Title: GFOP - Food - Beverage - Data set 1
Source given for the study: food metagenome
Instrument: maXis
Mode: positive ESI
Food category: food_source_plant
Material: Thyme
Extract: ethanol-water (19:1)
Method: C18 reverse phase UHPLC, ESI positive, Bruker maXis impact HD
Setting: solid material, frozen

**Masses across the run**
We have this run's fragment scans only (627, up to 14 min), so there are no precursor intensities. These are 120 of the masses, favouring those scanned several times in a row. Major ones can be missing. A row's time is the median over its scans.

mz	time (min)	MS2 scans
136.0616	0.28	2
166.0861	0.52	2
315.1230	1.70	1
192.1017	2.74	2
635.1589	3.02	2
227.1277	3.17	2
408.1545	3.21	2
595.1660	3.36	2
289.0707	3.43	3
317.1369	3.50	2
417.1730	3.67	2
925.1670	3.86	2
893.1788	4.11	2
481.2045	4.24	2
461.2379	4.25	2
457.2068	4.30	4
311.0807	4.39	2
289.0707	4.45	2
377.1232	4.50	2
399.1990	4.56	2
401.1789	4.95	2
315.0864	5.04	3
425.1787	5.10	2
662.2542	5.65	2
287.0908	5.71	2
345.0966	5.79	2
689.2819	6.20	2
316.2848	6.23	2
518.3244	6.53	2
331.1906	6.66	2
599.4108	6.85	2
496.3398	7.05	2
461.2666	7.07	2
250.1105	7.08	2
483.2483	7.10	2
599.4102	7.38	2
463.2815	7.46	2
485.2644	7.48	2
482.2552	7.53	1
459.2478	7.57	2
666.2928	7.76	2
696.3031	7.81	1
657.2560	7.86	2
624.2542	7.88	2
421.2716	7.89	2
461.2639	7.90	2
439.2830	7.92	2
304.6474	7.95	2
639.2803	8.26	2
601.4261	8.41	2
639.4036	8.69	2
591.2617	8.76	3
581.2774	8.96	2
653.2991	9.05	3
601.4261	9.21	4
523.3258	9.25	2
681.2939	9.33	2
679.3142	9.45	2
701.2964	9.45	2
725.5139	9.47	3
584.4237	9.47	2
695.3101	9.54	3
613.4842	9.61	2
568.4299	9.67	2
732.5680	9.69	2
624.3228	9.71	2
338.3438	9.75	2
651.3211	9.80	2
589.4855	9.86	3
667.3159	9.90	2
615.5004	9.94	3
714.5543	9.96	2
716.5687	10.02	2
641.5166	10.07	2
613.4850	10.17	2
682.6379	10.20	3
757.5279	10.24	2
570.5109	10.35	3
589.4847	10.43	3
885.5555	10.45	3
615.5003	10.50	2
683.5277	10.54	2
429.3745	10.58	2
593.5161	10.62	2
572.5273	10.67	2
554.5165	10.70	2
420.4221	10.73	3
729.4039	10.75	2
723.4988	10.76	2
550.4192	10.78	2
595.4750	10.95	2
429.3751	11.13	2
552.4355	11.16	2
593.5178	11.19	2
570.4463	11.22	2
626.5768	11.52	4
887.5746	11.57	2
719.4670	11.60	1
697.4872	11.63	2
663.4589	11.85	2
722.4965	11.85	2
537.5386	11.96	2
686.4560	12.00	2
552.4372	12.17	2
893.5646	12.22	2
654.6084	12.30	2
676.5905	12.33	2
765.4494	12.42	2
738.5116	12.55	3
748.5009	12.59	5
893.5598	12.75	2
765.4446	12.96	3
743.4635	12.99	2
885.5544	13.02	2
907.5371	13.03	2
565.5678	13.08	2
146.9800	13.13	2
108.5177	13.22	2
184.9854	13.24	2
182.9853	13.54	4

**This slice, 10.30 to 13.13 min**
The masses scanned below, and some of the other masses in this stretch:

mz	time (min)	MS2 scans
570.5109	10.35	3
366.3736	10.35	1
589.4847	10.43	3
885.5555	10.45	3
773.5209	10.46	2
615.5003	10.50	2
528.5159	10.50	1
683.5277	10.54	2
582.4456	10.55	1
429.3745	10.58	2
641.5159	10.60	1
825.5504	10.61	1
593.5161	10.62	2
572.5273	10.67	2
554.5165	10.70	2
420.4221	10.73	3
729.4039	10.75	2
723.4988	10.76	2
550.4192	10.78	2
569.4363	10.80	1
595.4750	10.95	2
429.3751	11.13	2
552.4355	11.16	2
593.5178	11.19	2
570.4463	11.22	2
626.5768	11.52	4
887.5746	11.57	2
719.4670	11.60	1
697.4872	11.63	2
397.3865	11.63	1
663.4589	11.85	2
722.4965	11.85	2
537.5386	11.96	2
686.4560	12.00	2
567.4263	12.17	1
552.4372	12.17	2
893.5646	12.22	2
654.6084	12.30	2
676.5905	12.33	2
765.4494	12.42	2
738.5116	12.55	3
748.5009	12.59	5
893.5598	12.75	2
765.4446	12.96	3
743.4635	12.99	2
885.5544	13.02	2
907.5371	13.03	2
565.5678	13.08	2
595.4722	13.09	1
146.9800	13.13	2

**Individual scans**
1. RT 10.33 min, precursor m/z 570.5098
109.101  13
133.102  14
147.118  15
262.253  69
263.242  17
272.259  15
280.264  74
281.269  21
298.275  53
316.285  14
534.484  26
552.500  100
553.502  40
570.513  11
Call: Likely formula C34H67NO5 ([M+H]+, ion C34H68NO5+). Estimated probability 0.97.
Annotated peaks:
- 570.513: C34H68NO5+ precursor
- 552.500: C34H66NO4+ loss of H2O
- 316.285: C18H38NO3+
- 298.275: C18H36NO2+
- 280.264: C18H34NO+
- 272.259: C16H34NO2+
- 262.253: C18H32N+
- 133.102: C10H13+
- 109.101: C8H13+

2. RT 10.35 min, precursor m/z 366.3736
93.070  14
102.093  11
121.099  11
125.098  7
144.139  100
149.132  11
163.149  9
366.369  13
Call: Likely formula C24H47NO ([M+H]+, ion C24H48NO+). A better scan would help confirm this. Estimated probability 0.76.
Annotated peaks:
- 366.369: C24H48NO+ precursor
- 163.149: C12H19+
- 149.132: C11H17+
- 144.139: C8H18NO+
- 93.070: C7H9+

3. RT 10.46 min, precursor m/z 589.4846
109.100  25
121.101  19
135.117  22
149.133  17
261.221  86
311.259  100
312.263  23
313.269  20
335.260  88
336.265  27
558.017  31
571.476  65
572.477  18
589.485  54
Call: Likely formula C37H64O5 ([M+H]+, ion C37H65O5+). Estimated probability 0.98. Likely class: Glycerolipids.
Annotated peaks:
- 589.485: C37H65O5+ precursor
- 335.260: C21H35O3+
- 311.259: C19H35O3+
- 261.221: C18H29O+
- 149.133: C11H17+
- 135.117: C10H15+
- 121.101: C9H13+

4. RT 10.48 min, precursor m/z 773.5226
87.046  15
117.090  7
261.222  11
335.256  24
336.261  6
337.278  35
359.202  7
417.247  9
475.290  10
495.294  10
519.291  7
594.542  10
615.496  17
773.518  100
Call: Unknown.

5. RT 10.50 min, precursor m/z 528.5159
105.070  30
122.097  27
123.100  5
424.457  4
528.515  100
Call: Likely formula C36H65NO ([M+H]+, ion C36H66NO+). Estimated probability 1.00. Likely class: Fatty Acyls.
Annotated peaks:
- 528.515: C36H66NO+ precursor
- 122.097: C8H12N+
- 105.070: C8H9+
Candidates for C36H65NO [M+H]+, with the chance of each:
- 45% N-(2-phenylethyl)octacosanamide, CCCCCCCCCCCCCCCCCCCCCCCCCCCC(=O)NCCc1ccccc1
- 55% not listed

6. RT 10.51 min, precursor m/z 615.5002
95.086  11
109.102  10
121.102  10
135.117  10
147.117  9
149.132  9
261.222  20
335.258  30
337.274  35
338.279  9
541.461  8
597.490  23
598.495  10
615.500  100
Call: Ion formula C39H67O5+; adduct and structure open. Estimated probability 1.00. Likely class: Glycerolipids.
Annotated peaks:
- 615.500: C39H67O5+ precursor
- 597.490: C39H65O4+ loss of H2O
- 541.461: C36H61O3+ loss of C3H6O2
- 337.274: C21H37O3+
- 335.258: C21H35O3+
- 261.222: C18H29O+
- 149.132: C11H17+
- 147.117: C11H15+
- 135.117: C10H15+
- 121.102: C9H13+
- 109.102: C8H13+
- 95.086: C7H11+

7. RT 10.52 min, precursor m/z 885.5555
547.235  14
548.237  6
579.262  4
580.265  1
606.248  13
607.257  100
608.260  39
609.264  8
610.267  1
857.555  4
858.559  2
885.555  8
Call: Likely formula C55H72N4O6 ([M+H]+, ion C55H73N4O6+). Estimated probability 0.89. Likely class: Tetrapyrroles and derivatives.
Annotated peaks:
- 885.555: C55H73N4O6+ precursor
- 607.257: C35H35N4O6+
- 606.248: C35H34N4O6+•
- 547.235: C33H31N4O4+

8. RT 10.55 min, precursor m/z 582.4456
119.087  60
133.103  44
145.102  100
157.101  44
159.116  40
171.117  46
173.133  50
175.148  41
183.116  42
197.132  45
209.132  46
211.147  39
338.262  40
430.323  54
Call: Small ions: 173.133 C13H17+, 171.117 C13H15+, 159.116 C12H15+, 157.101 C12H13+, 145.102 C11H13+.

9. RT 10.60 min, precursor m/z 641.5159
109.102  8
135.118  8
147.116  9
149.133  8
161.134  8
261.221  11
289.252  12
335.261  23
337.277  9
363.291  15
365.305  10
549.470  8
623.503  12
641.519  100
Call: Small ions: 149.133 C11H17+.

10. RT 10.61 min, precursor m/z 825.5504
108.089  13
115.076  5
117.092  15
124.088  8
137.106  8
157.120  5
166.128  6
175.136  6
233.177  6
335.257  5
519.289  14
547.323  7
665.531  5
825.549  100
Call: Small ions: 117.092 C6H13O2+, 115.076 C6H11O2+.

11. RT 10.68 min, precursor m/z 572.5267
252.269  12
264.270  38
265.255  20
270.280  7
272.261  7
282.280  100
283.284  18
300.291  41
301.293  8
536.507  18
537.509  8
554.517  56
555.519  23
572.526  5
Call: Likely formula C34H69NO5 ([M+H]+, ion C34H70NO5+). Estimated probability 0.99.
Annotated peaks:
- 572.526: C34H70NO5+ precursor
- 554.517: C34H68NO4+ loss of H2O
- 536.507: C34H66NO3+ loss of 2 H2O
- 300.291: C18H38NO2+
- 282.280: C18H36NO+
- 270.280: C17H36NO+
- 252.269: C17H34N+

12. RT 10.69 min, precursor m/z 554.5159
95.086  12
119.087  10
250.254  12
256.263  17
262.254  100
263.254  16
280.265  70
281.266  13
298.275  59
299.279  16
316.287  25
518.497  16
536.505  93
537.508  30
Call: Ion formula C34H68NO4+; adduct and structure open. Estimated probability 1.00.
Annotated peaks:
- 536.505: C34H66NO3+ loss of H2O
- 298.275: C18H36NO2+
- 280.265: C18H34NO+
- 262.254: C18H32N+
- 256.263: C16H34NO+
- 250.254: C17H32N+
- 95.086: C7H11+

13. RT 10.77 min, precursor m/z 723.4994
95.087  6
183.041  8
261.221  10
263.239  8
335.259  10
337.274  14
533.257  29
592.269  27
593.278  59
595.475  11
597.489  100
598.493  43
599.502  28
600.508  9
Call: Tentative composition C41H72O8P+. A better scan would help confirm this. Estimated probability 0.71.
Annotated peaks:
- 599.502: C39H67O4+ loss of C2H5O4P
- 597.489: C39H65O4+ loss of C2H7O4P
- 595.475: C39H63O4+
- 337.274: C21H37O3+
- 335.259: C21H35O3+
- 261.221: C18H29O+
- 183.041: C5H12O5P+
Candidates for C41H71O8P [M+H]+, with the chance of each:
- 34% CCC=CCC=CCC=CCCCCCCCC(=O)OC(COC(=O)CCCCCCCC=CCC=CCCCCC)COP(=O)(O)OCC
- 4% CCC=CCC=CCC=CCCCCCCCCCC(=O)OC(COC(=O)CCCCCCCC=CCC=CCCC)COP(=O)(O)OCC
- 62% not listed

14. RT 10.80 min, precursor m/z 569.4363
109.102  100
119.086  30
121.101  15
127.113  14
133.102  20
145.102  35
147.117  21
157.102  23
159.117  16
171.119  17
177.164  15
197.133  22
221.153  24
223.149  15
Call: Likely formula C40H56O2 ([M+H]+, ion C40H57O2+). Estimated probability 0.90. Likely class: Prenol lipids.
Annotated peaks:
- 223.149: C17H19+
- 221.153: C14H21O2+
- 197.133: C15H17+
- 177.164: C13H21+
- 159.117: C12H15+
- 157.102: C12H13+
- 147.117: C11H15+
- 145.102: C11H13+
- 133.102: C10H13+
- 127.113: C8H15O+
- 121.101: C9H13+
- 119.086: C9H11+
- 109.102: C8H13+

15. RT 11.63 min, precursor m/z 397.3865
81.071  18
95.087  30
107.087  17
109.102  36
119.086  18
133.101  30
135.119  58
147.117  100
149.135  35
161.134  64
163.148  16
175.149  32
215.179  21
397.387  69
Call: Small ions: 163.148 C12H19+, 147.117 C11H15+, 133.101 C10H13+, 119.086 C9H11+, 109.102 C8H13+.

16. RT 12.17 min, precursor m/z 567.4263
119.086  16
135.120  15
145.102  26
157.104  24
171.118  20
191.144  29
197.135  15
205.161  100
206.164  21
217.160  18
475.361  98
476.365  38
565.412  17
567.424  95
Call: Small ions: 145.102 C11H13+, 119.086 C9H11+.

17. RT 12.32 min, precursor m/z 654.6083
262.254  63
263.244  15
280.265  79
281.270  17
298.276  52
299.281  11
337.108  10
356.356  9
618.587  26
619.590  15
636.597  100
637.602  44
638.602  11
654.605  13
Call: Precursor loses H2O to 636.597, 2 H2O to 618.587.

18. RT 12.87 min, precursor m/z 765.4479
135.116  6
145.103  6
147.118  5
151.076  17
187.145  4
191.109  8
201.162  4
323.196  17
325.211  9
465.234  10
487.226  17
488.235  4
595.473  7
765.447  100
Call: Small ions: 147.118 C11H15+, 135.116 C10H15+.

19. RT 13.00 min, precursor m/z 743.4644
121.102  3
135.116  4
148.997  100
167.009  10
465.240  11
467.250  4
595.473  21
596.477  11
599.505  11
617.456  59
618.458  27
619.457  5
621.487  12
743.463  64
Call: [M+Na]+ of C41H69O8P; a weak lead is CCC=CCC=CCC=CCCCCCCCC(=O)OCC(COP(=O)(O)OCC)OC(=O)CCCCCCCC=CCC=CCC=CCC or something close to it. Estimated probability 0.52. Likely class: Glycerophospholipids.
Annotated peaks:
- 743.463: C41H69NaO8P+ precursor
- 621.487: C39H66NaO4+ loss of C2H3O4P
- 599.505: C39H67O4+ loss of C2H2NaO4P
- 596.477: C37H65NaO4+•
- 595.473: C39H63O4+ loss of C2H6NaO4P
- 167.009: C2H9NaO5P+
- 148.997: C2H7NaO4P+

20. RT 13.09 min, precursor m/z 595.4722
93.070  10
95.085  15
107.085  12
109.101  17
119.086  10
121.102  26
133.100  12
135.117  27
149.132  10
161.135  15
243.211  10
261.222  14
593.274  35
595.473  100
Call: Ion formula C39H63O4+; adduct and structure open. Estimated probability 0.97.
Annotated peaks:
- 595.473: C39H63O4+ precursor
- 261.222: C18H29O+
- 243.211: C18H27+
- 149.132: C11H17+
- 135.117: C10H15+
- 133.100: C10H13+
- 121.102: C9H13+
- 119.086: C9H11+
- 109.101: C8H13+
- 107.085: C8H11+
- 95.085: C7H11+
- 93.070: C7H9+

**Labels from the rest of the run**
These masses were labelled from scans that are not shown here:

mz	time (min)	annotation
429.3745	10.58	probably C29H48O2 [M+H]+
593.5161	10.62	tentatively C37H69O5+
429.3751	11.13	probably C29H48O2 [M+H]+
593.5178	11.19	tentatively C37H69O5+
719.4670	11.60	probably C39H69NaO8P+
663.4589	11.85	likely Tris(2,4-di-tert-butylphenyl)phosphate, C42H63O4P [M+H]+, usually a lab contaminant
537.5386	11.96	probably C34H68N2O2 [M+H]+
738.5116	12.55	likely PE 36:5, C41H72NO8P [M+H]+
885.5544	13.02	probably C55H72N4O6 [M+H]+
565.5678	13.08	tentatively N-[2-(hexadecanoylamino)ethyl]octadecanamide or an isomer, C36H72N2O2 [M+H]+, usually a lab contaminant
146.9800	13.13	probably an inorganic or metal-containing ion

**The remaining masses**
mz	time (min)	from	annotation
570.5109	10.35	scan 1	probably C34H67NO5 [M+H]+
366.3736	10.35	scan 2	probably C24H47NO [M+H]+
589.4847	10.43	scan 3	probably C37H64O5 [M+H]+
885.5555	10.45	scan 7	probably C55H72N4O6 [M+H]+
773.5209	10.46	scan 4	unlabelled
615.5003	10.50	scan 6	C39H67O5+
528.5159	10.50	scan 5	probably C36H65NO [M+H]+
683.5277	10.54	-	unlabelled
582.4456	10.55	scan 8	unlabelled
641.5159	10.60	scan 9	unlabelled
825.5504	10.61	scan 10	unlabelled
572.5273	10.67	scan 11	probably C34H69NO5 [M+H]+
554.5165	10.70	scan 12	C34H68NO4+
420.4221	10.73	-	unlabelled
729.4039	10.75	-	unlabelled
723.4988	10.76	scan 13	tentatively C41H72O8P+
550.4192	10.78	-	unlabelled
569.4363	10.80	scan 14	probably C40H56O2 [M+H]+
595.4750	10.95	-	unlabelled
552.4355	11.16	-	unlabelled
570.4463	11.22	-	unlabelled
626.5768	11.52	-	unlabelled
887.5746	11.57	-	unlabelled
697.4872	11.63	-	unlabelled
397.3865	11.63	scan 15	unlabelled
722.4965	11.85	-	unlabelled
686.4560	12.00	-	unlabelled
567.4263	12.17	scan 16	unlabelled
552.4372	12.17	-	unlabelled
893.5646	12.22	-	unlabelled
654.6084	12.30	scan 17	unlabelled
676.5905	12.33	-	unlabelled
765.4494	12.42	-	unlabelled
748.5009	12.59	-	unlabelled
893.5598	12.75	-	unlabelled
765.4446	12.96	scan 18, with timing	probably [M+2Na-H]+ of the molecule that gives 743.4635 (C41H69O8P)
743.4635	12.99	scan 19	tentatively CCC=CCC=CCC=CCCCCCCCC(=O)OCC(COP(=O)(O)OCC)OC(=O)CCCCCCCC=CCC=CCC=CCC or an isomer, C41H69O8P [M+Na]+
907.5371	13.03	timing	probably [M+Na]+ of the molecule that gives 885.5544 (C55H72N4O6)
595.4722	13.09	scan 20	C39H63O4+

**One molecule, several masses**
- At 12.99 min, 2 masses probably come from one molecule, tentatively CCC=CCC=CCC=CCCCCCCCC(=O)OCC(COP(=O)(O)OCC)OC(=O)CCCCCCCC=CCC=CCC=CCC or an isomer (C41H69O8P): 743.4635 [M+Na]+ and 765.4446 [M+2Na-H]+.
- At 13.02 min, 2 masses probably come from one molecule, C55H72N4O6: 885.5544 [M+H]+ and 907.5371 [M+Na]+.